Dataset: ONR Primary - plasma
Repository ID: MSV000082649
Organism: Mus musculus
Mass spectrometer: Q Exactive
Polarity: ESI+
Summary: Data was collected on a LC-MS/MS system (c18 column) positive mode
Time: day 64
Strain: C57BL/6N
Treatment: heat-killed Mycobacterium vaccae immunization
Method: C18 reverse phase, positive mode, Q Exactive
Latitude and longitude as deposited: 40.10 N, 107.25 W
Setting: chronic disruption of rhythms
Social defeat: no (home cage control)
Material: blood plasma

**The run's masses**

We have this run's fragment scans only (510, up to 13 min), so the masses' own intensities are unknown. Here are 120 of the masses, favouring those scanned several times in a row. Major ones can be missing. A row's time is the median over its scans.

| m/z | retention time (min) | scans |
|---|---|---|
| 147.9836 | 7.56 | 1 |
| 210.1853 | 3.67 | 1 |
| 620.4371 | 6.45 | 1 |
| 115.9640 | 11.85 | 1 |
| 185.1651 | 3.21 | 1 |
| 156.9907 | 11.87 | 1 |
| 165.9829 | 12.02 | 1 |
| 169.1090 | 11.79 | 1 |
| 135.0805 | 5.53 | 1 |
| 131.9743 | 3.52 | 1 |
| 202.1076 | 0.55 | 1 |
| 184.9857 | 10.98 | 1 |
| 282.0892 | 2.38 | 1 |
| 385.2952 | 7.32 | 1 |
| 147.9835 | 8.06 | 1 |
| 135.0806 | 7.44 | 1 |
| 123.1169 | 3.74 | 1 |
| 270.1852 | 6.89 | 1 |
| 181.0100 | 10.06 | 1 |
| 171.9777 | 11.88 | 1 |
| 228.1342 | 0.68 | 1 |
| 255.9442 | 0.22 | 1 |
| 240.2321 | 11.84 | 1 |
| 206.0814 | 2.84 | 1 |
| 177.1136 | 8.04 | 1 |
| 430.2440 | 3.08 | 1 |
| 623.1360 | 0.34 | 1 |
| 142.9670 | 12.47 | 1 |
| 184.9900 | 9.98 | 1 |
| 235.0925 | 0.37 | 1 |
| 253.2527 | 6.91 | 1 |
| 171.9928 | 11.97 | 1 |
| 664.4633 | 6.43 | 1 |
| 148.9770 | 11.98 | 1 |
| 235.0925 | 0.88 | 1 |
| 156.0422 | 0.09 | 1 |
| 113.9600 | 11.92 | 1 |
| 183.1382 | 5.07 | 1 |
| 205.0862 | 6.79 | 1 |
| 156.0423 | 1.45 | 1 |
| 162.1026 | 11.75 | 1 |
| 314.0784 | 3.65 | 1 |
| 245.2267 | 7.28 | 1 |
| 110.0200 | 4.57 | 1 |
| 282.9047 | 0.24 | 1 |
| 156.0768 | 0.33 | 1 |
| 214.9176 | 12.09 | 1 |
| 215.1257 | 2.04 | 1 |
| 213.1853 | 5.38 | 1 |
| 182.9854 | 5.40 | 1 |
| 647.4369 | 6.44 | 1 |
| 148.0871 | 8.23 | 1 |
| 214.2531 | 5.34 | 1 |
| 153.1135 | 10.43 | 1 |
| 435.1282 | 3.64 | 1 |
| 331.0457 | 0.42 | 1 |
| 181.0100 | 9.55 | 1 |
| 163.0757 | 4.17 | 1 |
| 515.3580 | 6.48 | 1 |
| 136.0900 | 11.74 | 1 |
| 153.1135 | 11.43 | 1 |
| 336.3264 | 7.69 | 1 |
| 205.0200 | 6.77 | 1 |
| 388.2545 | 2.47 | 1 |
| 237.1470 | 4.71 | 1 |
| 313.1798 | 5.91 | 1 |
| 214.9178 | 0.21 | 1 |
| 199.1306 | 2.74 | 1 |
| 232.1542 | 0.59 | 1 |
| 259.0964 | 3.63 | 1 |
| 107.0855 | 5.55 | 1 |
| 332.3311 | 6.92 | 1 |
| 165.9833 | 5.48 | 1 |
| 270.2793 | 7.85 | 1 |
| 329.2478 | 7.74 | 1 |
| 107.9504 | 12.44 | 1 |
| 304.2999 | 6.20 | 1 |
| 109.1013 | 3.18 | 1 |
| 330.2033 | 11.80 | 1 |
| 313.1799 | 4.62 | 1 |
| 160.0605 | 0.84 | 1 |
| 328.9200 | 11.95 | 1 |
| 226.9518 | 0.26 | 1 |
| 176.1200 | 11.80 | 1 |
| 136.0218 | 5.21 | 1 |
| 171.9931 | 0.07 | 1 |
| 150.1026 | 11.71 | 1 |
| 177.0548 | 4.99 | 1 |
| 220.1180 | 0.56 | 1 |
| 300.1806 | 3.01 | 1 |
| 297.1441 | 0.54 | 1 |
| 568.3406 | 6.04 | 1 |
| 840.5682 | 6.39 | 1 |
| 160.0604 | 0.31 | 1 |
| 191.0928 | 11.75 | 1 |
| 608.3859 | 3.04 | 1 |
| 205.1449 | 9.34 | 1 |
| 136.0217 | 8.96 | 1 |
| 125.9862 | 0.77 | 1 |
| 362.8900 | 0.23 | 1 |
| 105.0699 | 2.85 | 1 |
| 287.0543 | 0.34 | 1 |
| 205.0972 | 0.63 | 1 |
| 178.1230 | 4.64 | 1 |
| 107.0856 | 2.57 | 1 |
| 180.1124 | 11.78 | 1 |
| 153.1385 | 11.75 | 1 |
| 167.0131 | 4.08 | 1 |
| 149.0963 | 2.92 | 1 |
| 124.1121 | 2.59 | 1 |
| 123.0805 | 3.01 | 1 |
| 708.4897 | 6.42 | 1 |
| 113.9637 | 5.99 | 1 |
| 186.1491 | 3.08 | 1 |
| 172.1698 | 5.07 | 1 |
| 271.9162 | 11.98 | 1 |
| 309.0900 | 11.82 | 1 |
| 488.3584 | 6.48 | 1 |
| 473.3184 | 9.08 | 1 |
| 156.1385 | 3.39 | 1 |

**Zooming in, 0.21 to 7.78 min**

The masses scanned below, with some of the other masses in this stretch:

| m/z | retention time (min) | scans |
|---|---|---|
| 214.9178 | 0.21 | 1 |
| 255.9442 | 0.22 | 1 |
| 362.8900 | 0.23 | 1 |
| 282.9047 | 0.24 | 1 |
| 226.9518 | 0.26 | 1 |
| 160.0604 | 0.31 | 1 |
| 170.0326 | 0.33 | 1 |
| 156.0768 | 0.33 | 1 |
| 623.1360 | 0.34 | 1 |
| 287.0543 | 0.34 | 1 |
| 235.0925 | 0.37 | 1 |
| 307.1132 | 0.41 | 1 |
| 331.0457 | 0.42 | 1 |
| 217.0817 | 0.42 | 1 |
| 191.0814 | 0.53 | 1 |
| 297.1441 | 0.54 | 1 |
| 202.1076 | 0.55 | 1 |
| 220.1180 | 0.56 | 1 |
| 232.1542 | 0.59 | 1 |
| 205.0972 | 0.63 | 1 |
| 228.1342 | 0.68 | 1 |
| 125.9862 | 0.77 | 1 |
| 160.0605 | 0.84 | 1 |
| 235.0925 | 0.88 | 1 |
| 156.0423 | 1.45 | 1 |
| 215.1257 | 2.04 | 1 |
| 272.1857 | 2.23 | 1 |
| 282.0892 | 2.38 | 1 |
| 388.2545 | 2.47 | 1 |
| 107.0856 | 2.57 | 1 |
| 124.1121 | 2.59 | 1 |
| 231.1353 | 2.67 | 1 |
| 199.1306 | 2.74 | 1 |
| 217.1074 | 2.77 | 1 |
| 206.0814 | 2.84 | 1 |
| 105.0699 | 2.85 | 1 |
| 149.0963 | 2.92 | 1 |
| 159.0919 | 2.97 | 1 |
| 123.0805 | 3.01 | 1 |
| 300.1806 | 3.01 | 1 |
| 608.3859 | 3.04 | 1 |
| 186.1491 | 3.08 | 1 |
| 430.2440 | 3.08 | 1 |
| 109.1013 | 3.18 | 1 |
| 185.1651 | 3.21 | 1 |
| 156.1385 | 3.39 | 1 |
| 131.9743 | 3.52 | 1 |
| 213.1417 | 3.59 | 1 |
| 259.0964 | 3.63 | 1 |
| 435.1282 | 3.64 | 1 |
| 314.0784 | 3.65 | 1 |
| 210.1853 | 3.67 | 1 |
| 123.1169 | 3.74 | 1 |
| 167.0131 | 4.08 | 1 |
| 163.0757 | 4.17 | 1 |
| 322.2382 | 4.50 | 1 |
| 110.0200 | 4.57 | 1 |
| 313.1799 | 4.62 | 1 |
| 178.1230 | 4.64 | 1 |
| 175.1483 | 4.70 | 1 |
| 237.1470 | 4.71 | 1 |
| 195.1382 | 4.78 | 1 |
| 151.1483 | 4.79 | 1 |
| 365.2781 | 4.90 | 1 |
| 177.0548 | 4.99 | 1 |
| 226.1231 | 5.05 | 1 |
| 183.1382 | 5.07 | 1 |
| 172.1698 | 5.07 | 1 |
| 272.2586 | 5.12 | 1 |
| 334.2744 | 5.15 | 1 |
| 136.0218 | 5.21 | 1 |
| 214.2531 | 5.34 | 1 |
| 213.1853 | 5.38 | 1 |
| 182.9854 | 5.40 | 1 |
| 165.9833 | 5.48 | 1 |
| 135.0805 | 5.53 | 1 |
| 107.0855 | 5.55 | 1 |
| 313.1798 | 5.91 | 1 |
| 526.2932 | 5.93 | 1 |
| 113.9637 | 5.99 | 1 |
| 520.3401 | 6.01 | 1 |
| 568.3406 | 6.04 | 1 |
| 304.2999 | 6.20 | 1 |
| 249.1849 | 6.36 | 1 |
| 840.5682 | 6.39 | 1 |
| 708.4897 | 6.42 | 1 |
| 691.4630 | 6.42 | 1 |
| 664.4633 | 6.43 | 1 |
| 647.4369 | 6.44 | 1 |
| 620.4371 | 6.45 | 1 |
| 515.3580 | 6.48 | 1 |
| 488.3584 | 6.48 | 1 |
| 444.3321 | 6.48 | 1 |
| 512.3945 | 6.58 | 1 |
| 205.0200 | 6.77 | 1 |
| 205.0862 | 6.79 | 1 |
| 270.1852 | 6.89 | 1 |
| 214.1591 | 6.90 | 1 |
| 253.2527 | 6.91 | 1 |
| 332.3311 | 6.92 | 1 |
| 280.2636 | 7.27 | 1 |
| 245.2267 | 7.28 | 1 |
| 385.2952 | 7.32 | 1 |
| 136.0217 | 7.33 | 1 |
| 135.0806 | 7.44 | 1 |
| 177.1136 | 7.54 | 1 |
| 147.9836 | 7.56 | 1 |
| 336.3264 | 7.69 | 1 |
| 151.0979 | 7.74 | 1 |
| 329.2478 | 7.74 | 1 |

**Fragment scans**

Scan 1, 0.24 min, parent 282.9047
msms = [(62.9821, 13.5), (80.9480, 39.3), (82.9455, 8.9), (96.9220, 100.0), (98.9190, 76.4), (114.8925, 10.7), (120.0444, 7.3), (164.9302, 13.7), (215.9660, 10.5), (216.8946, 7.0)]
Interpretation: Likely inorganic or metal-containing ion. Estimated probability 0.80.

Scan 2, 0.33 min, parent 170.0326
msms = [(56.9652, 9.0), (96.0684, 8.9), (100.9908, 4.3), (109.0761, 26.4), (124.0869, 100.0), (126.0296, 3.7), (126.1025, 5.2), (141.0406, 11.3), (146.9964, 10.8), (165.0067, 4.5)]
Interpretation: No formula scored well. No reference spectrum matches.

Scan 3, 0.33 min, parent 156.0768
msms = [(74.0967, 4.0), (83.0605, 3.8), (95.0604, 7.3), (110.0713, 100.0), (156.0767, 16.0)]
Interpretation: histidine, NC(Cc1c[nH]cn1)C(=O)O; C6H9N3O2, [M+H]+. No standard was run. Estimated probability 0.91. Class: Carboxylic acids and derivatives.
Annotated peaks:
  95.0604: C5H7N2+ (CH3NO2 lost)
  110.0713: C5H8N3+ histidine immonium
  156.0767: C6H10N3O2+ precursor
Candidates for C6H9N3O2 [M+H]+, with the chance of each:
  histidine, NC(Cc1c[nH]cn1)C(=O)O (91%)
  something else (9%)

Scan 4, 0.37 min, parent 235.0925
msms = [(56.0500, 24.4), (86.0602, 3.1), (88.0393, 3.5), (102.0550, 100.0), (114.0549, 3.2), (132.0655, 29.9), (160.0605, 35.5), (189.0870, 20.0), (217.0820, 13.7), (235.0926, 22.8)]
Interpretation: Likely Ethylenediaminetriacetic acid, O=C(O)CNCCN(CC(=O)O)CC(=O)O (C8H14N2O6, [M+H]+). Estimated probability 0.71. Class: Carboxylic acids and derivatives.
Annotated peaks:
  56.0500: C3H6N+
  102.0550: C4H8NO2+ (piece *CCNCC(=O)O)
  132.0655: C5H10NO3+
  160.0605: C6H10NO4+ (piece *CCN(CC(=O)O)CC(=O)O)
  189.0870: C7H13N2O4+ (CH2O2 lost)
  217.0820: C8H13N2O5+ (H2O lost)
  235.0926: C8H15N2O6+ precursor
Candidates for C8H14N2O6 [M+H]+, with the chance of each:
  Ethylenediaminetriacetic acid, O=C(O)CNCCN(CC(=O)O)CC(=O)O (71%)
  something else (29%)

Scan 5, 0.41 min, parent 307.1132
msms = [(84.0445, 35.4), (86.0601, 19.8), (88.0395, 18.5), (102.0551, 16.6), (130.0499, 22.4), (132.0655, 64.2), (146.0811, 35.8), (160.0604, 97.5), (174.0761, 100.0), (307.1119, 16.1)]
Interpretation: Ion C11H19N2O8+, likely [M+H]+ of C11H18N2O8; structure open. Estimated probability 0.97. Class: Carboxylic acids and derivatives.
Annotated peaks:
  84.0445: C4H6NO+
  86.0601: C4H8NO+
  88.0395: C3H6NO2+
  102.0551: C4H8NO2+
  130.0499: C5H8NO3+
  132.0655: C5H10NO3+
  146.0811: C6H12NO3+
  160.0604: C6H10NO4+
  174.0761: C7H12NO4+
  307.1119: C11H19N2O8+ precursor
Candidates for C11H18N2O8 [M+H]+, with the chance of each:
  CC(C(=O)O)N(CCN(CC(=O)O)CC(=O)O)CC(=O)O (14%)
  COC(=O)CN(CCN(CC(=O)O)CC(=O)O)CC(=O)O (in silico) (4%)
  CC(CN(CC(=O)O)CC(=O)O)N(CC(=O)O)CC(=O)O (3%)
  something else (79%)

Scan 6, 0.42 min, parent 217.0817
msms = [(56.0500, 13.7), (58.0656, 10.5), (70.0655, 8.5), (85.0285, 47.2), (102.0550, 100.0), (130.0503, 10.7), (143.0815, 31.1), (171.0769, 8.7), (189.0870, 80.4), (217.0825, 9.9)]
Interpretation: Comes out with scan 4, and together they fit one molecule, C8H14N2O6, as [M+H]+ there and [M+H-H2O]+ here. So this ion is probably C8H13N2O5+.
Annotated peaks:
  56.0500: C3H6N+
  58.0656: C3H8N+
  70.0655: C4H8N+
  85.0285: C4H5O2+
  102.0550: C4H8NO2+
  130.0503: C5H8NO3+ (C3H5NO2 lost)
  143.0815: C6H11N2O2+ (C2H2O3 lost)
  171.0769: C7H11N2O3+ (CH2O2 lost)
  189.0870: C7H13N2O4+ (CO lost)
  217.0825: C8H13N2O5+ precursor
Candidates, with the chance of each:
  2-[4-(carboxymethyl)-3-oxopiperazin-1-yl]acetic acid, O=C(O)CN1CCN(CC(=O)O)C(=O)C1 as [M+H]+ (23%)
  Ethylenediaminetriacetic acid, O=C(O)CNCCN(CC(=O)O)CC(=O)O as [M+H-H2O]+ (13%)
  something else (64%)

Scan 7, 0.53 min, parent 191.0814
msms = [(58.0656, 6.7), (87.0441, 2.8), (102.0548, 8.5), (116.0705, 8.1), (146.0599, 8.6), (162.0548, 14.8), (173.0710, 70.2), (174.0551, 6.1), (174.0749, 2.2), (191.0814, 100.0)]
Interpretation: Composition C10H11N2O2+; not identified further. Estimated probability 0.99.
Annotated peaks:
  87.0441: C4H7O2+
  102.0548: C4H8NO2+ (C6H3N lost)
  146.0599: C9H8NO+ (CH3NO lost)
  162.0548: C9H8NO2+ (CH3N lost)
  173.0710: C10H9N2O+ (H2O lost)
  174.0551: C10H8NO2+ (NH3 lost)
  191.0814: C10H11N2O2+ precursor

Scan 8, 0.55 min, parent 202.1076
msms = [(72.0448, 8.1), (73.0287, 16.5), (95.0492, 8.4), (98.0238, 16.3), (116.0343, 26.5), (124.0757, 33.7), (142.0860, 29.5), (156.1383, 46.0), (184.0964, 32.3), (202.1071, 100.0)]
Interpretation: Likely pantothenic acid, CC(C)(CO)C(O)C(=O)NCCC(=O)O (C9H17NO5, [M+H-H2O]+). Estimated probability 0.81. Class: Organooxygen compounds.
Annotated peaks:
  72.0448: C3H6NO+
  73.0287: C3H5O2+
  95.0492: C6H7O+
  98.0238: C4H4NO2+
  116.0343: C4H6NO3+ (piece *C(=O)NCCC(=O)O)
  124.0757: C7H10NO+ (C2H6O3 lost)
  142.0860: C7H12NO2+ (C2H4O2 lost)
  184.0964: C9H14NO3+ (H2O lost)
  202.1071: C9H16NO4+ precursor
Candidates for C9H17NO5 [M+H-H2O]+, with the chance of each:
  pantothenic acid, CC(C)(CO)C(O)C(=O)NCCC(=O)O (81%)
  something else (19%)

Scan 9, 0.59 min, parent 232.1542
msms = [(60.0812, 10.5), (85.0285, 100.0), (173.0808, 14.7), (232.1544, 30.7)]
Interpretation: Composition C11H22NO4+; not identified further. Estimated probability 1.00. Class: Fatty Acyls.
Annotated peaks:
  60.0812: C3H10N+
  85.0285: C4H5O2+
  173.0808: C8H13O4+ (C3H9N lost)
  232.1544: C11H22NO4+ precursor

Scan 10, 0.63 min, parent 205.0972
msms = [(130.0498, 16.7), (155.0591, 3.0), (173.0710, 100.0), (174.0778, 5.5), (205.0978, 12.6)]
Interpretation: Ion C11H13N2O2+, likely [M+H]+ of C11H12N2O2; structure open. Estimated probability 0.85.
Annotated peaks:
  173.0710: C10H9N2O+ (CH4O lost)
  205.0978: C11H13N2O2+ precursor

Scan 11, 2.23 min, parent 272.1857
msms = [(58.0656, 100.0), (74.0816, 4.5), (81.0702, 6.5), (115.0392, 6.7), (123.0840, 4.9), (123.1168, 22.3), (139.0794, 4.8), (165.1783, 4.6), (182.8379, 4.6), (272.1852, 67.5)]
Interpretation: Ion C14H26NO4+, likely [M+H]+ of C14H25NO4; structure open. Estimated probability 0.95. Class: Fatty Acyls.
Annotated peaks:
  58.0656: C3H8N+
  81.0702: C6H9+
  115.0392: C5H7O3+
  123.1168: C9H15+
  272.1852: C14H26NO4+ precursor
Candidates for C14H25NO4 [M+H]+, with the chance of each:
  COC(=O)CCC(=O)OC1CC(C)(C)NC(C)(C)C1 (25%)
  CC1(C)CC(OC(=O)CCCC(=O)O)CC(C)(C)N1 (23%)
  CC(CC(=O)OC1CC(C)(C)NC(C)(C)C1)C(=O)O (4%)
  something else (48%)

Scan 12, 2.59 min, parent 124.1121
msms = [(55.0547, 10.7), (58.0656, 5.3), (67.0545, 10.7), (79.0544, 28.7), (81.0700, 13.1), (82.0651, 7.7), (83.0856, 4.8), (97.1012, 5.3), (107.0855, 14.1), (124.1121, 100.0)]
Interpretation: Composition C8H14N+; not identified further. Estimated probability 0.95.
Annotated peaks:
  55.0547: C4H7+ (C4H7N lost)
  58.0656: C3H8N+ (C5H6 lost)
  67.0545: C5H7+ (C3H7N lost)
  79.0544: C6H7+ (C2H7N lost)
  81.0700: C6H9+ (C2H5N lost)
  82.0651: C5H8N+ (C3H6 lost)
  83.0856: C6H11+ (C2H3N lost)
  97.1012: C7H13+ (HCN lost)
  107.0855: C8H11+ (NH3 lost)
  124.1121: C8H14N+ precursor

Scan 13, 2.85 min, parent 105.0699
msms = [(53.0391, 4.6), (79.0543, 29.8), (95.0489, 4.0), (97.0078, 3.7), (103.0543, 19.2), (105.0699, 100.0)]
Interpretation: Composition C8H9+; not identified further. Estimated probability 1.00.
Annotated peaks:
  53.0391: C4H5+ (C4H4 lost)
  79.0543: C6H7+ (C2H2 lost)
  105.0699: C8H9+ precursor

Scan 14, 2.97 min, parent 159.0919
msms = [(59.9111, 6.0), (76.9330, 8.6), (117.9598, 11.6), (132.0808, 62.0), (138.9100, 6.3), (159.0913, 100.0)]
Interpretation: Ion C10H11N2+, likely [M+H]+ of C10H10N2; structure open. Estimated probability 0.91.
Annotated peaks:
  132.0808: C9H10N+ (HCN lost)
  159.0913: C10H11N2+ precursor
Candidates for C10H10N2 [M+H]+, with the chance of each:
  5,6,7,8-tetrahydroisoquinoline-5-carbonitrile, N#CC1CCCc2cnccc21 (11%)
  7-isocyano-5-methyl-6,7-dihydro-5H-cyclopenta[b]pyridine, [C-]#[N+]C1CC(C)c2cccnc21 (6%)
  2-cyclopropyl-2-pyridin-2-ylacetonitrile, N#CC(c1ccccn1)C1CC1 (6%)
  something else (77%)

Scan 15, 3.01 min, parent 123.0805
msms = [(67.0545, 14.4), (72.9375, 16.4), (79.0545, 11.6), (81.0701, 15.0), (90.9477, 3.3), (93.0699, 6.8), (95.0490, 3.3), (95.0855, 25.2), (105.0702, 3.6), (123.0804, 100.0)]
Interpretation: Composition C8H11O+; not identified further. Estimated probability 1.00.
Annotated peaks:
  67.0545: C5H7+ (C3H4O lost)
  79.0545: C6H7+ (C2H4O lost)
  81.0701: C6H9+ (C2H2O lost)
  93.0699: C7H9+ (CH2O lost)
  95.0490: C6H7O+ (C2H4 lost)
  95.0855: C7H11+ (CO lost)
  105.0702: C8H9+ (H2O lost)
  123.0804: C8H11O+ precursor

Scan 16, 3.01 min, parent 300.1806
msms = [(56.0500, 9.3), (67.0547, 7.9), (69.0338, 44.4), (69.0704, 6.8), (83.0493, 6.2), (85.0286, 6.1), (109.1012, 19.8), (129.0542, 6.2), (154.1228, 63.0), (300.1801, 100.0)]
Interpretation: Composition C15H26NO5+; not identified further. Estimated probability 1.00.
Annotated peaks:
  56.0500: C3H6N+
  67.0547: C5H7+
  69.0338: C4H5O+
  69.0704: C5H9+
  83.0493: C5H7O+
  85.0286: C4H5O2+
  109.1012: C8H13+
  129.0542: C6H9O3+
  154.1228: C9H16NO+
  300.1801: C15H26NO5+ precursor

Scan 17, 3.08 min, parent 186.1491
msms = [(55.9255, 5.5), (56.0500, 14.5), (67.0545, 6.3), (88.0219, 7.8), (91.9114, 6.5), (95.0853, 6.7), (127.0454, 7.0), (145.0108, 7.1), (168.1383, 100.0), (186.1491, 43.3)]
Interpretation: Ion C10H20NO2+, likely [M+H]+ of C10H19NO2; structure open. Estimated probability 0.86.
Annotated peaks:
  56.0500: C3H6N+
  67.0545: C5H7+
  95.0853: C7H11+ (C3H9NO2 lost)
  168.1383: C10H18NO+ (H2O lost)
  186.1491: C10H20NO2+ precursor
Candidates for C10H19NO2 [M+H]+, with the chance of each:
  Atagabalin, CC1CC(CN)(CC(=O)O)CC1C (27%)
  10-aminodec-4-enoic acid, NCCCCCC=CCCC(=O)O (5%)
  2-iminodecanoic acid, CCCCCCCCC(=N)C(=O)O (4%)
  something else (64%)

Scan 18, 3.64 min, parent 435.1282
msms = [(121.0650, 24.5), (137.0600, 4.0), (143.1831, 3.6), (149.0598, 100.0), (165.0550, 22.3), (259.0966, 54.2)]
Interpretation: Composition C21H23O10+; not identified further. Estimated probability 1.00.
Annotated peaks:
  121.0650: C8H9O+
  137.0600: C8H9O2+
  149.0598: C9H9O2+
  165.0550: C9H9O3+
  259.0966: C15H15O4+

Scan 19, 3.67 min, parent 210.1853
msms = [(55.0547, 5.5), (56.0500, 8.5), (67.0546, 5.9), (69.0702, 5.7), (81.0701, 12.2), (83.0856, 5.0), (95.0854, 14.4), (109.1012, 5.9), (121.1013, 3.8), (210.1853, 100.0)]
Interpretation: Composition C13H24NO+; not identified further. Estimated probability 0.99.
Annotated peaks:
  55.0547: C4H7+
  56.0500: C3H6N+
  67.0546: C5H7+
  69.0702: C5H9+
  81.0701: C6H9+
  83.0856: C6H11+
  95.0854: C7H11+
  109.1012: C8H13+
  121.1013: C9H13+ (C4H11NO lost)
  210.1853: C13H24NO+ precursor
Candidates for C13H25NO2 [M+H-H2O]+, with the chance of each:
  13-aminotridec-8-enoic acid, NCCCCC=CCCCCCCC(=O)O (10%)
  something else (90%)

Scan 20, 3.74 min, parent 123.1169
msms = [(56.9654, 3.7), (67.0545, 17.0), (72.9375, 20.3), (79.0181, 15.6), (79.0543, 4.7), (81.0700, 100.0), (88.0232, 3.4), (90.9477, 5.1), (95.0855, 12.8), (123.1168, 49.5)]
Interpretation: Composition C9H15+; not identified further. Estimated probability 1.00.
Annotated peaks:
  67.0545: C5H7+ (C4H8 lost)
  79.0543: C6H7+ (C3H8 lost)
  81.0700: C6H9+ (C3H6 lost)
  95.0855: C7H11+ (C2H4 lost)
  123.1168: C9H15+ precursor

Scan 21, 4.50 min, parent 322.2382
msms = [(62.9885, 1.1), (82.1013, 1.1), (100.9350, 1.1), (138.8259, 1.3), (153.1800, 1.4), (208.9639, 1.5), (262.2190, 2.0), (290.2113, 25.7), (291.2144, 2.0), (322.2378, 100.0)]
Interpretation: Composition C19H32NO3+; not identified further. This scan alone may not settle the call. Estimated probability 0.95.
Annotated peaks:
  290.2113: C18H28NO2+ (CH4O lost)
  322.2378: C19H32NO3+ precursor
Candidates for C19H31NO3 [M+H]+, with the chance of each:
  CCCCCCCCC1CCC(O)c2[nH]c(C)c(OC)c(=O)c21 (10%)
  CCCCCCCCC1CCCc2[nH]c(CO)c(OC)c(=O)c21 (3%)
  something else (87%)

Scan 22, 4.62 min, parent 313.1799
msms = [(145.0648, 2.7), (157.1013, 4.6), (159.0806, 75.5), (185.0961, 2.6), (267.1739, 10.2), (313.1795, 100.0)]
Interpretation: Composition C20H25O3+; not identified further. Estimated probability 1.00.
Annotated peaks:
  157.1013: C12H13+
  159.0806: C11H11O+
  267.1739: C19H23O+ (CH2O2 lost)
  313.1795: C20H25O3+ precursor

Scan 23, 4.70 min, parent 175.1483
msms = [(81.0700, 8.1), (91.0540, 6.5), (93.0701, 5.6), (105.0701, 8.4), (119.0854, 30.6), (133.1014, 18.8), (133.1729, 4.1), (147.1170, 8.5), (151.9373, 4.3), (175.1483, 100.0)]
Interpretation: Composition C13H19+; not identified further. Estimated probability 1.00.
Annotated peaks:
  81.0700: C6H9+ (C7H10 lost)
  91.0540: C7H7+ (C6H12 lost)
  93.0701: C7H9+ (C6H10 lost)
  105.0701: C8H9+ (C5H10 lost)
  119.0854: C9H11+ (C4H8 lost)
  133.1014: C10H13+ (C3H6 lost)
  147.1170: C11H15+ (C2H4 lost)
  175.1483: C13H19+ precursor
Candidates for C13H20O [M+H-H2O]+, with the chance of each:
  2,5,5-trimethyl-1,3,6,7-tetrahydronaphthalen-2-ol, CC1(O)CC=C2C(=CCCC2(C)C)C1 (12%)
  CC1=CC2=CC(O)CC(C)(C)C2CC1 (in silico) (3%)
  something else (85%)

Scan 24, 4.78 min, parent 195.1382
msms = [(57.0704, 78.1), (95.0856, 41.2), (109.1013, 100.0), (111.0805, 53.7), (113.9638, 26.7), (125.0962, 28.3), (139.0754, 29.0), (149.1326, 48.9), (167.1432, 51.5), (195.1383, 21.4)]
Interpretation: Composition C12H19O2+; not identified further. Estimated probability 1.00.
Annotated peaks:
  57.0704: C4H9+
  95.0856: C7H11+
  109.1013: C8H13+ (C4H6O2 lost)
  111.0805: C7H11O+ (C5H8O lost)
  125.0962: C8H13O+ (C4H6O lost)
  139.0754: C8H11O2+ (C4H8 lost)
  149.1326: C11H17+ (CH2O2 lost)
  167.1432: C11H19O+ (CO lost)
  195.1383: C12H19O2+ precursor

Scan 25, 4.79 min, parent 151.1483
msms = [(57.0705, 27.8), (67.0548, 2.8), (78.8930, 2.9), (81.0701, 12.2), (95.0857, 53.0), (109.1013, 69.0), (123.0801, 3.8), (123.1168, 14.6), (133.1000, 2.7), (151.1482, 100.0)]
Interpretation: Composition C11H19+; not identified further. Estimated probability 1.00.
Annotated peaks:
  57.0705: C4H9+ (C7H10 lost)
  67.0548: C5H7+ (C6H12 lost)
  81.0701: C6H9+ (C5H10 lost)
  95.0857: C7H11+ (C4H8 lost)
  109.1013: C8H13+ (C3H6 lost)
  123.1168: C9H15+ (C2H4 lost)
  151.1482: C11H19+ precursor

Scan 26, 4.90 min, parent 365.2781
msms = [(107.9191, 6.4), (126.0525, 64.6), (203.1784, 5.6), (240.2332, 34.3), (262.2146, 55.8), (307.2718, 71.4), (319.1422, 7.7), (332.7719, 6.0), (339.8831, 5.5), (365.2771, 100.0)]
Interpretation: [M+Na]+ of C19H38N2O3: Lauramidopropyl betaine, CCCCCCCCCCCC(=O)NCCC[N+](C)(C)CC(=O)[O-], or an isomer much like it. Estimated probability 0.92. Class: Carboxylic acids and derivatives.
Annotated peaks:
  126.0525: C4H9NNaO2+
  240.2332: C15H30NO+
  262.2146: C15H29NNaO+
  307.2718: C17H36N2NaO+ (C2H2O2 lost)
  365.2771: C19H38N2NaO3+ precursor

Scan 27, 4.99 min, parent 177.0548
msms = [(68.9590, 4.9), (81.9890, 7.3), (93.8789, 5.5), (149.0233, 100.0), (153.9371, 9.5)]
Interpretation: Composition C10H9O3+; not identified further. Estimated probability 0.95.
Annotated peaks:
  149.0233: C8H5O3+ (C2H4 lost)
Candidates, with the chance of each:
  Monoethyl phthalate, CCOC(=O)c1ccccc1C(=O)O as [M+H-H2O]+ (23%)
  1a-methyl-7aH-oxireno[2,3-b]chromen-7-one, CC12Oc3ccccc3C(=O)C1O2 as [M+H]+ (9%)
  4-(1,3-dioxol-2-yl)benzaldehyde, O=Cc1ccc(C2OC=CO2)cc1 as [M+H]+ (3%)
  something else (65%)

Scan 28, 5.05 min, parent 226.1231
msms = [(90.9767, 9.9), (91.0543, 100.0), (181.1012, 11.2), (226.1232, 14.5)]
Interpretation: Composition C15H16NO+; not identified further. Estimated probability 1.00.
Annotated peaks:
  91.0543: C7H7+
  181.1012: C14H13+ (CH3NO lost)
  226.1232: C15H16NO+ precursor

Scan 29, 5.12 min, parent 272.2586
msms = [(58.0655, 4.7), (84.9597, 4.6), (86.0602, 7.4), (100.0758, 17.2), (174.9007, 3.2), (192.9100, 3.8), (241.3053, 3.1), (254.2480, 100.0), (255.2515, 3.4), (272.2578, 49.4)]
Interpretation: Ion C16H34NO2+, likely [M+H]+ of C16H33NO2; structure open. Estimated probability 0.80.
Annotated peaks:
  58.0655: C3H8N+
  86.0602: C4H8NO+
  100.0758: C5H10NO+
  254.2480: C16H32NO+ (H2O lost)
  272.2578: C16H34NO2+ precursor
Candidates for C16H33NO2 [M+H]+, with the chance of each:
  CCCCCCCCCCCCN1CCOC(O)C1 (in silico) (11%)
  something else (89%)

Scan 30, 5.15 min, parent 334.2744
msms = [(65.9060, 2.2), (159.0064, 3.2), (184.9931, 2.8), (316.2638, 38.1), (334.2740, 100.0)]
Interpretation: Composition C21H36NO2+; not identified further. Estimated probability 0.99.
Annotated peaks:
  316.2638: C21H34NO+ (H2O lost)
  334.2740: C21H36NO2+ precursor
Candidates for C21H35NO2 [M+H]+, with the chance of each:
  Preubetain H, CC(O)CCCCCCCC1CC(O)C(Cc2ccccc2)N1C (7%)
  CC(O)C1CCC2C3CCC4N(C)C(=O)CCC4(C)C3CCC12C (5%)
  Preubetain I, CCC(O)CCCCCCC1CC(O)C(Cc2ccccc2)N1C (4%)
  something else (84%)

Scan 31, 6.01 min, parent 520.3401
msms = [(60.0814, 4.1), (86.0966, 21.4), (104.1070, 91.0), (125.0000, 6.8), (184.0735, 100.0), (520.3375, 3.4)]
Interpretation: Level 3: LPC 18:2 | C26H50NO7P | [M+H]+.
Annotated peaks:
  60.0814: C3H10N+
  86.0966: C5H12N+
  104.1070: C5H14NO+
  125.0000: C2H6O4P+
  184.0735: C5H15NO4P+
  520.3375: C26H51NO7P+ precursor

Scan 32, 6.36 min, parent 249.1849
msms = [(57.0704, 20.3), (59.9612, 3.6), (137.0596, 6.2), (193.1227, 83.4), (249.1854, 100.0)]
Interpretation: Likely 3',5'-Bis(tert-butyl)-4'-hydroxyacetophenone, CC(=O)c1cc(C(C)(C)C)c(O)c(C(C)(C)C)c1 (C16H24O2, [M+H]+). Estimated probability 0.76.
Annotated peaks:
  57.0704: C4H9+ (piece *C(C)(C)C)
  137.0596: C8H9O2+
  193.1227: C12H17O2+ (piece *c1cc(C(C)=O)cc(C(C)(C)C)c1O)
  249.1854: C16H25O2+ precursor
Candidates for C16H24O2 [M+H]+, with the chance of each:
  3',5'-Bis(tert-butyl)-4'-hydroxyacetophenone, CC(=O)c1cc(C(C)(C)C)c(O)c(C(C)(C)C)c1 (76%)
  1-(3,5-ditert-butyl-2-hydroxyphenyl)ethanone, CC(=O)c1cc(C(C)(C)C)cc(C(C)(C)C)c1O (3%)
  7-tert-butyl-2,2,8-trimethyl-3,4-dihydrochromen-6-ol, Cc1c2c(cc(O)c1C(C)(C)C)CCC(C)(C)O2 (3%)
  something else (18%)

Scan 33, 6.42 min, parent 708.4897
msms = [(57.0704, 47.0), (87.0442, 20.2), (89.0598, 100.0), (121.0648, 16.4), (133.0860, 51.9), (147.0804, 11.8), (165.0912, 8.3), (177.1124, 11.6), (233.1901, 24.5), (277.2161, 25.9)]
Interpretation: Likely Octoxynol-11, CC(C)(C)CC(C)(C)c1ccc(OCCOCCOCCOCCOCCOCCOCCOCCOCCOCCOCCO)cc1 (C36H66O12, [M+NH4]+). Estimated probability 0.76. Class: Benzene and substituted derivatives.
Annotated peaks:
  57.0704: C4H9+ (piece *C(C)(C)C)
  87.0442: C4H7O2+
  89.0598: C4H9O2+ (piece *CCOCCO)
  121.0648: C8H9O+
  133.0860: C6H13O3+ (piece *CCOCCOCCO)
  147.0804: C10H11O+
  165.0912: C10H13O2+
  177.1124: C8H17O4+ (piece *CCOCCOCCOCCO)
  233.1901: C16H25O+ (piece *CCOc1ccc(C(C)(C)CC(C)(C)C)cc1)
  277.2161: C18H29O2+ (piece *CCOCCOc1ccc(C(C)(C)CC(C)(C)C)cc1)
Candidates for C36H66O12 [M+NH4]+, with the chance of each:
  Octoxynol-11, CC(C)(C)CC(C)(C)c1ccc(OCCOCCOCCOCCOCCOCCOCCOCCOCCOCCOCCO)cc1 (76%)
  CCCCCCCCc1ccc(OCCOCCOCCOCCOCCOCCOCCOCCOCCOCCOCCO)cc1 (3%)
  something else (21%)

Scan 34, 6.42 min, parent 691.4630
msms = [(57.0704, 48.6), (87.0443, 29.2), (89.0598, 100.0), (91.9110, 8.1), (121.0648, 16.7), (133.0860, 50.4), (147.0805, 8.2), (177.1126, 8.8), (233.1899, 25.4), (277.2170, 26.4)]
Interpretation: Appears at about the same time as scan 33, and together they fit one molecule, C36H66O12, as [M+NH4]+ there and [M+H]+ here. [M+H]+ of C36H66O12; best candidate, uncertain: Octoxynol-11, CC(C)(C)CC(C)(C)c1ccc(OCCOCCOCCOCCOCCOCCOCCOCCOCCOCCOCCO)cc1. Estimated probability 0.53.
Annotated peaks:
  57.0704: C4H9+
  87.0443: C4H7O2+
  89.0598: C4H9O2+
  121.0648: C8H9O+
  133.0860: C6H13O3+
  147.0805: C10H11O+
  177.1126: C8H17O4+
  233.1899: C16H25O+
  277.2170: C18H29O2+
Candidates for C36H66O12 [M+H]+, with the chance of each:
  Octoxynol-11, CC(C)(C)CC(C)(C)c1ccc(OCCOCCOCCOCCOCCOCCOCCOCCOCCOCCOCCO)cc1 (53%)
  CCCCCCCCc1ccc(OCCOCCOCCOCCOCCOCCOCCOCCOCCOCCOCCO)cc1 (5%)
  something else (42%)

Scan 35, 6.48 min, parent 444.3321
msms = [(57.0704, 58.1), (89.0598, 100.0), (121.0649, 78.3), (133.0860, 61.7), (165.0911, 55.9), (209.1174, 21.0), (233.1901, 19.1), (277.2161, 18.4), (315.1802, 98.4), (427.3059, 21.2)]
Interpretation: Likely CC(C)(C)CC(C)(C)c1ccc(OCCOCCOCCOCCOCCO)cc1 (C24H42O6, [M+NH4]+). Estimated probability 0.77. Class: Benzene and substituted derivatives.
Annotated peaks:
  57.0704: C4H9+ (piece *C(C)(C)C)
  121.0649: C8H9O+
  165.0911: C10H13O2+
  209.1174: C12H17O3+
  233.1901: C16H25O+ (piece *CCOc1ccc(C(C)(C)CC(C)(C)C)cc1)
  315.1802: C16H27O6+ (piece *c1ccc(OCCOCCOCCOCCOCCO)cc1)
  427.3059: C24H43O6+ (NH3 lost)
Candidates for C24H42O6 [M+NH4]+, with the chance of each:
  CC(C)(C)CC(C)(C)c1ccc(OCCOCCOCCOCCOCCO)cc1 (77%)
  something else (23%)

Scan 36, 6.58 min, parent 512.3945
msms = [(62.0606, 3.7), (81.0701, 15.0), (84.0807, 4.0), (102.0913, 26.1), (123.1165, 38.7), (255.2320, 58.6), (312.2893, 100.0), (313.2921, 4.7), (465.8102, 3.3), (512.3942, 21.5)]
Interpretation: Best ion formula, uncertain: C29H54NO6+. Estimated probability 0.77.
Annotated peaks:
  81.0701: C6H9+
  102.0913: C5H12NO+
  123.1165: C9H15+
  255.2320: C16H31O2+
  312.2893: C19H38NO2+
  512.3942: C29H54NO6+ precursor

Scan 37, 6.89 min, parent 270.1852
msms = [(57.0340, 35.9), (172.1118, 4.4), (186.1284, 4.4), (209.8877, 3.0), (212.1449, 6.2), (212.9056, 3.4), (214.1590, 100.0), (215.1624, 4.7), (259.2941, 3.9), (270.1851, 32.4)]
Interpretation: Ion C18H24NO+, likely [M+H]+ of C18H23NO; structure open. Estimated probability 0.96.
Annotated peaks:
  57.0340: C3H5O+
  172.1118: C12H14N+ (C6H10O lost)
  186.1284: C13H16N+ (C5H8O lost)
  214.1590: C15H20N+ (C3H4O lost)
  270.1851: C18H24NO+ precursor

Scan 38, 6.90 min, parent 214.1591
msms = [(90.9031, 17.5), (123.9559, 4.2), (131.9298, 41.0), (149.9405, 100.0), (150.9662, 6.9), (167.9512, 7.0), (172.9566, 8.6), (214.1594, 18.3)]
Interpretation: Likely inorganic or metal-containing ion. Estimated probability 0.80.

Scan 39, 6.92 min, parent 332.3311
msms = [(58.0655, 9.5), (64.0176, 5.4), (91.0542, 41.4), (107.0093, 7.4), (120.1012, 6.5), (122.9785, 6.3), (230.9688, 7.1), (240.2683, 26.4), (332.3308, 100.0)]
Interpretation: [M]+ of C23H42N: Benzyl-dimethyl-tetradecylammonium, CCCCCCCCCCCCCC[N+](C)(C)Cc1ccccc1, or an isomer much like it. Estimated probability 0.92. Class: Benzene and substituted derivatives.
Annotated peaks:
  58.0655: C3H8N+
  64.0176: C4H2N+
  91.0542: C7H7+
  240.2683: C16H34N+ (C7H8 lost)
  332.3308: C23H42N+ precursor

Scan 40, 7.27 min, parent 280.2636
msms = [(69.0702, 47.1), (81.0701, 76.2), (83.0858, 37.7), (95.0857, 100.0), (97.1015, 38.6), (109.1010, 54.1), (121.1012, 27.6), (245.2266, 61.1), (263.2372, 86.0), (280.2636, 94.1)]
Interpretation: Composition C18H34NO+; not identified further. Estimated probability 1.00.
Annotated peaks:
  69.0702: C5H9+
  81.0701: C6H9+
  83.0858: C6H11+
  95.0857: C7H11+
  97.1015: C7H13+
  109.1010: C8H13+
  121.1012: C9H13+
  245.2266: C18H29+ (H2O + NH3 lost)
  263.2372: C18H31O+ (NH3 lost)
  280.2636: C18H34NO+ precursor

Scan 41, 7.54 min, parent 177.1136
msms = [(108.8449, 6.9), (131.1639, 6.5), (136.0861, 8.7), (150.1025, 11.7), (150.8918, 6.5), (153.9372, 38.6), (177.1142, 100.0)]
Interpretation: Best ion formula, uncertain: C9H13N4+. This ion alone may not settle the call.

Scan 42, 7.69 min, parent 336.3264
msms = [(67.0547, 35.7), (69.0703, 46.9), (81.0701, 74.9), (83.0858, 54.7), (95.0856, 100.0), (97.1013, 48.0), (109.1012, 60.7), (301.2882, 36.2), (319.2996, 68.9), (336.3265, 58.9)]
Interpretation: Composition C22H42NO+; not identified further. Estimated probability 0.99.
Annotated peaks:
  67.0547: C5H7+
  69.0703: C5H9+
  81.0701: C6H9+
  83.0858: C6H11+
  95.0856: C7H11+
  97.1013: C7H13+
  109.1012: C8H13+
  301.2882: C22H37+ (H2O + NH3 lost)
  319.2996: C22H39O+ (NH3 lost)
  336.3265: C22H42NO+ precursor

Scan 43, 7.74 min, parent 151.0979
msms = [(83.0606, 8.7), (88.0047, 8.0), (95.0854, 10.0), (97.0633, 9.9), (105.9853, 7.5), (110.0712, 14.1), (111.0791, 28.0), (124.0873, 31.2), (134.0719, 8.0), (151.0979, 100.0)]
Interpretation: Composition C7H11N4+; not identified further. Estimated probability 1.00.
Annotated peaks:
  83.0606: C4H7N2+ (C3H4N2 lost)
  110.0712: C5H8N3+ (C2H3N lost)
  124.0873: C6H10N3+ (HCN lost)
  134.0719: C7H8N3+ (NH3 lost)
  151.0979: C7H11N4+ precursor

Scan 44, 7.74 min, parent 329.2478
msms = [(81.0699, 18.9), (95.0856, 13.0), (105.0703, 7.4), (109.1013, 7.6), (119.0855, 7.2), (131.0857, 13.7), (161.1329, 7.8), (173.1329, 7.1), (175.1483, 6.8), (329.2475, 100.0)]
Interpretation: Composition C22H33O2+; not identified further. Estimated probability 1.00. Class: Fatty Acyls.
Annotated peaks:
  81.0699: C6H9+
  95.0856: C7H11+
  105.0703: C8H9+
  109.1013: C8H13+
  119.0855: C9H11+
  131.0857: C10H11+
  161.1329: C12H17+
  173.1329: C13H17+
  175.1483: C13H19+
  329.2475: C22H33O2+ precursor

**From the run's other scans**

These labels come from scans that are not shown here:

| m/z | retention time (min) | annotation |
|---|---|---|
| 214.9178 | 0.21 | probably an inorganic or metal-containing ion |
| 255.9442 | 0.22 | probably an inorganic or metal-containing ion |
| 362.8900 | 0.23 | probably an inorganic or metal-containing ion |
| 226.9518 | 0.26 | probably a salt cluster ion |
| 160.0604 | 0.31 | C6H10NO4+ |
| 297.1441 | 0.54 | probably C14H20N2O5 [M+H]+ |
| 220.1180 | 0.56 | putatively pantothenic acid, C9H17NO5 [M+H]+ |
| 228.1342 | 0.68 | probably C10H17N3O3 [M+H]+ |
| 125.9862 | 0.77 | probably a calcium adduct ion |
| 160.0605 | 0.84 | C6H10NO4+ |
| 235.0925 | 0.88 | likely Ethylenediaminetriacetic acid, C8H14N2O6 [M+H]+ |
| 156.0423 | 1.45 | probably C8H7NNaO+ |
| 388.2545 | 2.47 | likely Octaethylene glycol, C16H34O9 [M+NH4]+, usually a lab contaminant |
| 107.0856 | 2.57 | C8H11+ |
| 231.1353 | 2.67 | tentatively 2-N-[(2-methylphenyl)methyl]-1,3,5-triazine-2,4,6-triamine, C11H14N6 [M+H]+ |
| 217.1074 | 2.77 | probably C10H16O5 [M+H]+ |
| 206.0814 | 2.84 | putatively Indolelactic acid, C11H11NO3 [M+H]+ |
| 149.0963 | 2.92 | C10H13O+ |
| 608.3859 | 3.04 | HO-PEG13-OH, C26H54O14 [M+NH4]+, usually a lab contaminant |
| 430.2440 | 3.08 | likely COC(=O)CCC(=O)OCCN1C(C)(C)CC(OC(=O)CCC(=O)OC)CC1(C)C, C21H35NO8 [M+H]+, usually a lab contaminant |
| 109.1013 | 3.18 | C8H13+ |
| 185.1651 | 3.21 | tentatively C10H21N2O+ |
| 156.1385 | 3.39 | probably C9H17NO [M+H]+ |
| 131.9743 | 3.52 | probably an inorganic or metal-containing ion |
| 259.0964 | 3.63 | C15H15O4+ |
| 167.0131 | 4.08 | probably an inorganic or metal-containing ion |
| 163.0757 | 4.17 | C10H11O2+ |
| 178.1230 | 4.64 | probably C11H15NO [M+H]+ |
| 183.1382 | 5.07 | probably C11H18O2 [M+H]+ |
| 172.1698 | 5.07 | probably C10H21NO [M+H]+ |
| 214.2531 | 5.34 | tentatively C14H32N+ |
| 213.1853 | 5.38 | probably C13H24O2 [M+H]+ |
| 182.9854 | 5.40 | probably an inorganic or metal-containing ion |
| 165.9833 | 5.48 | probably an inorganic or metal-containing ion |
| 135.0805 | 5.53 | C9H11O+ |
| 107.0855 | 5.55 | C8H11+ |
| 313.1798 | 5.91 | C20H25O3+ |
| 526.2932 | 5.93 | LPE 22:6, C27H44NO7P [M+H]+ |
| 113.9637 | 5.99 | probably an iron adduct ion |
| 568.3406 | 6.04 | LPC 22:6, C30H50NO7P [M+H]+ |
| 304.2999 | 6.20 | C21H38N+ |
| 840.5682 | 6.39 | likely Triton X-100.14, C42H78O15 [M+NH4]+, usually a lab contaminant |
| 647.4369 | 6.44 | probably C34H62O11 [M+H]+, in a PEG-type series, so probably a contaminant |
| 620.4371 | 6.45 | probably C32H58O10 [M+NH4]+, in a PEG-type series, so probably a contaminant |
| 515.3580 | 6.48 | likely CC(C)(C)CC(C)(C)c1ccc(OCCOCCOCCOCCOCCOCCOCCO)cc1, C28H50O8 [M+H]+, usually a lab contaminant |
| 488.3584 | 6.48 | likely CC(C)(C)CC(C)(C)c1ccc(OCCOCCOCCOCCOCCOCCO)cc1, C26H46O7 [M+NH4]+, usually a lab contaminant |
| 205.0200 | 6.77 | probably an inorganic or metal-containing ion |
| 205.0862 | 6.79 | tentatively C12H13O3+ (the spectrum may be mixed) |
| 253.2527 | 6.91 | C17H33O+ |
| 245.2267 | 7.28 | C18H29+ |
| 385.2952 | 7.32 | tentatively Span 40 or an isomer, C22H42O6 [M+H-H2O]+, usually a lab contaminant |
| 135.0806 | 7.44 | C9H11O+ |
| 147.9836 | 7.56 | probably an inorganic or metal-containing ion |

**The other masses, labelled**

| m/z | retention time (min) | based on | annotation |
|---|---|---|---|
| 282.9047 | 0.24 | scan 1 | probably an inorganic or metal-containing ion |
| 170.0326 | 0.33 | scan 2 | not assigned |
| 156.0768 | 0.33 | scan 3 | histidine, C6H9N3O2 [M+H]+ |
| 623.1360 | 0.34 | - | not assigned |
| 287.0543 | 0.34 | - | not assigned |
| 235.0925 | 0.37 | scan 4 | likely Ethylenediaminetriacetic acid, C8H14N2O6 [M+H]+ |
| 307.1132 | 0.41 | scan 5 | probably C11H18N2O8 [M+H]+ |
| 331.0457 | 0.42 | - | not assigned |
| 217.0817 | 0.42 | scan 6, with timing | probably [M+H-H2O]+ of the molecule that gives 235.0925 (likely Ethylenediaminetriacetic acid) |
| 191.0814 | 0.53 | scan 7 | C10H11N2O2+ |
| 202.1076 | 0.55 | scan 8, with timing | probably [M+H-H2O]+ of the molecule that gives 220.1180 (putatively pantothenic acid) |
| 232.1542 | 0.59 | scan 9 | C11H22NO4+ |
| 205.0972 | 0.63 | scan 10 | probably C11H12N2O2 [M+H]+ |
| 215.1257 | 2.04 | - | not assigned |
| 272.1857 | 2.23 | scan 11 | probably C14H25NO4 [M+H]+ |
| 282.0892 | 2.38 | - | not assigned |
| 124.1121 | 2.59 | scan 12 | C8H14N+ |
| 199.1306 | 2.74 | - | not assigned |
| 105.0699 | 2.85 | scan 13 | C8H9+ |
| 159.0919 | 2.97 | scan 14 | probably C10H10N2 [M+H]+ |
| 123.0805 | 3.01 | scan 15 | C8H11O+ |
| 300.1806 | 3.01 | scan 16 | C15H26NO5+ |
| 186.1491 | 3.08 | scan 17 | probably C10H19NO2 [M+H]+ |
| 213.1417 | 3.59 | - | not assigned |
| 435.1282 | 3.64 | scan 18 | C21H23O10+ |
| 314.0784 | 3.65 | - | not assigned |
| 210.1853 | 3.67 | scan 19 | C13H24NO+ |
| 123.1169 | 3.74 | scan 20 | C9H15+ |
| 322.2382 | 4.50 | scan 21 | probably C19H32NO3+ |
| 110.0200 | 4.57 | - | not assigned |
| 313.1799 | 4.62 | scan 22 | C20H25O3+ |
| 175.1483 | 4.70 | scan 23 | C13H19+ |
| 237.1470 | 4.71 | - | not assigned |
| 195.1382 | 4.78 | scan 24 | C12H19O2+ |
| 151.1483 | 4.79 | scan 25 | C11H19+ |
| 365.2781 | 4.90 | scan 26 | Lauramidopropyl betaine or an isomer, C19H38N2O3 [M+Na]+, usually a lab contaminant |
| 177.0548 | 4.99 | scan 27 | C10H9O3+ |
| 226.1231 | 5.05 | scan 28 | C15H16NO+ |
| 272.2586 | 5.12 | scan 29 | probably C16H33NO2 [M+H]+ |
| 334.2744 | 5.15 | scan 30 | C21H36NO2+ |
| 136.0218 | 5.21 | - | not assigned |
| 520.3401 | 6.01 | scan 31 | LPC 18:2, C26H50NO7P [M+H]+ |
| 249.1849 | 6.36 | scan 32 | likely 3',5'-Bis(tert-butyl)-4'-hydroxyacetophenone, C16H24O2 [M+H]+, usually a lab contaminant |
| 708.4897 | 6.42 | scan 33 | likely Octoxynol-11, C36H66O12 [M+NH4]+, usually a lab contaminant |
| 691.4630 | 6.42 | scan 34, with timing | probably [M+H]+ of the molecule that gives 708.4897 (likely Octoxynol-11), usually a lab contaminant |
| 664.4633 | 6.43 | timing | probably [M+NH4]+ of the molecule that gives 647.4369 (C34H62O11), in a PEG-type series, so probably a contaminant |
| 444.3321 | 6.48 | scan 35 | likely CC(C)(C)CC(C)(C)c1ccc(OCCOCCOCCOCCOCCO)cc1, C24H42O6 [M+NH4]+, usually a lab contaminant |
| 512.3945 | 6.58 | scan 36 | tentatively C29H54NO6+ |
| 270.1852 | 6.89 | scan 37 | probably C18H23NO [M+H]+ |
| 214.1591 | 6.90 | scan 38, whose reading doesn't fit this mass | not assigned |
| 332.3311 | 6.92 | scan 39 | Benzyl-dimethyl-tetradecylammonium or an isomer, C23H42N [M]+, usually a lab contaminant |
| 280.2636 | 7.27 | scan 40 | C18H34NO+ |
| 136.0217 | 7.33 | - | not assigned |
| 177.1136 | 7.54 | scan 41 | tentatively C9H13N4+ |
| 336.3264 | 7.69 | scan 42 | C22H42NO+ |
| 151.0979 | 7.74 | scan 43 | C7H11N4+ |
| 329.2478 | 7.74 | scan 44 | C22H33O2+ |

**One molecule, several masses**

- At 0.37 min, 2 masses probably come from one molecule, likely Ethylenediaminetriacetic acid (C8H14N2O6): 235.0925 [M+H]+ and 217.0817 [M+H-H2O]+.
- At 0.56 min, 2 masses probably come from one molecule, putatively pantothenic acid (C9H17NO5): 220.1180 [M+H]+ and 202.1076 [M+H-H2O]+.
- At 6.42 min, 2 masses probably come from one molecule, likely Octoxynol-11 (C36H66O12), usually a lab contaminant: 708.4897 [M+NH4]+ and 691.4630 [M+H]+.
- At 6.44 min, 2 masses probably come from one molecule, C34H62O11, in a PEG-type series, so probably a contaminant: 647.4369 [M+H]+ and 664.4633 [M+NH4]+.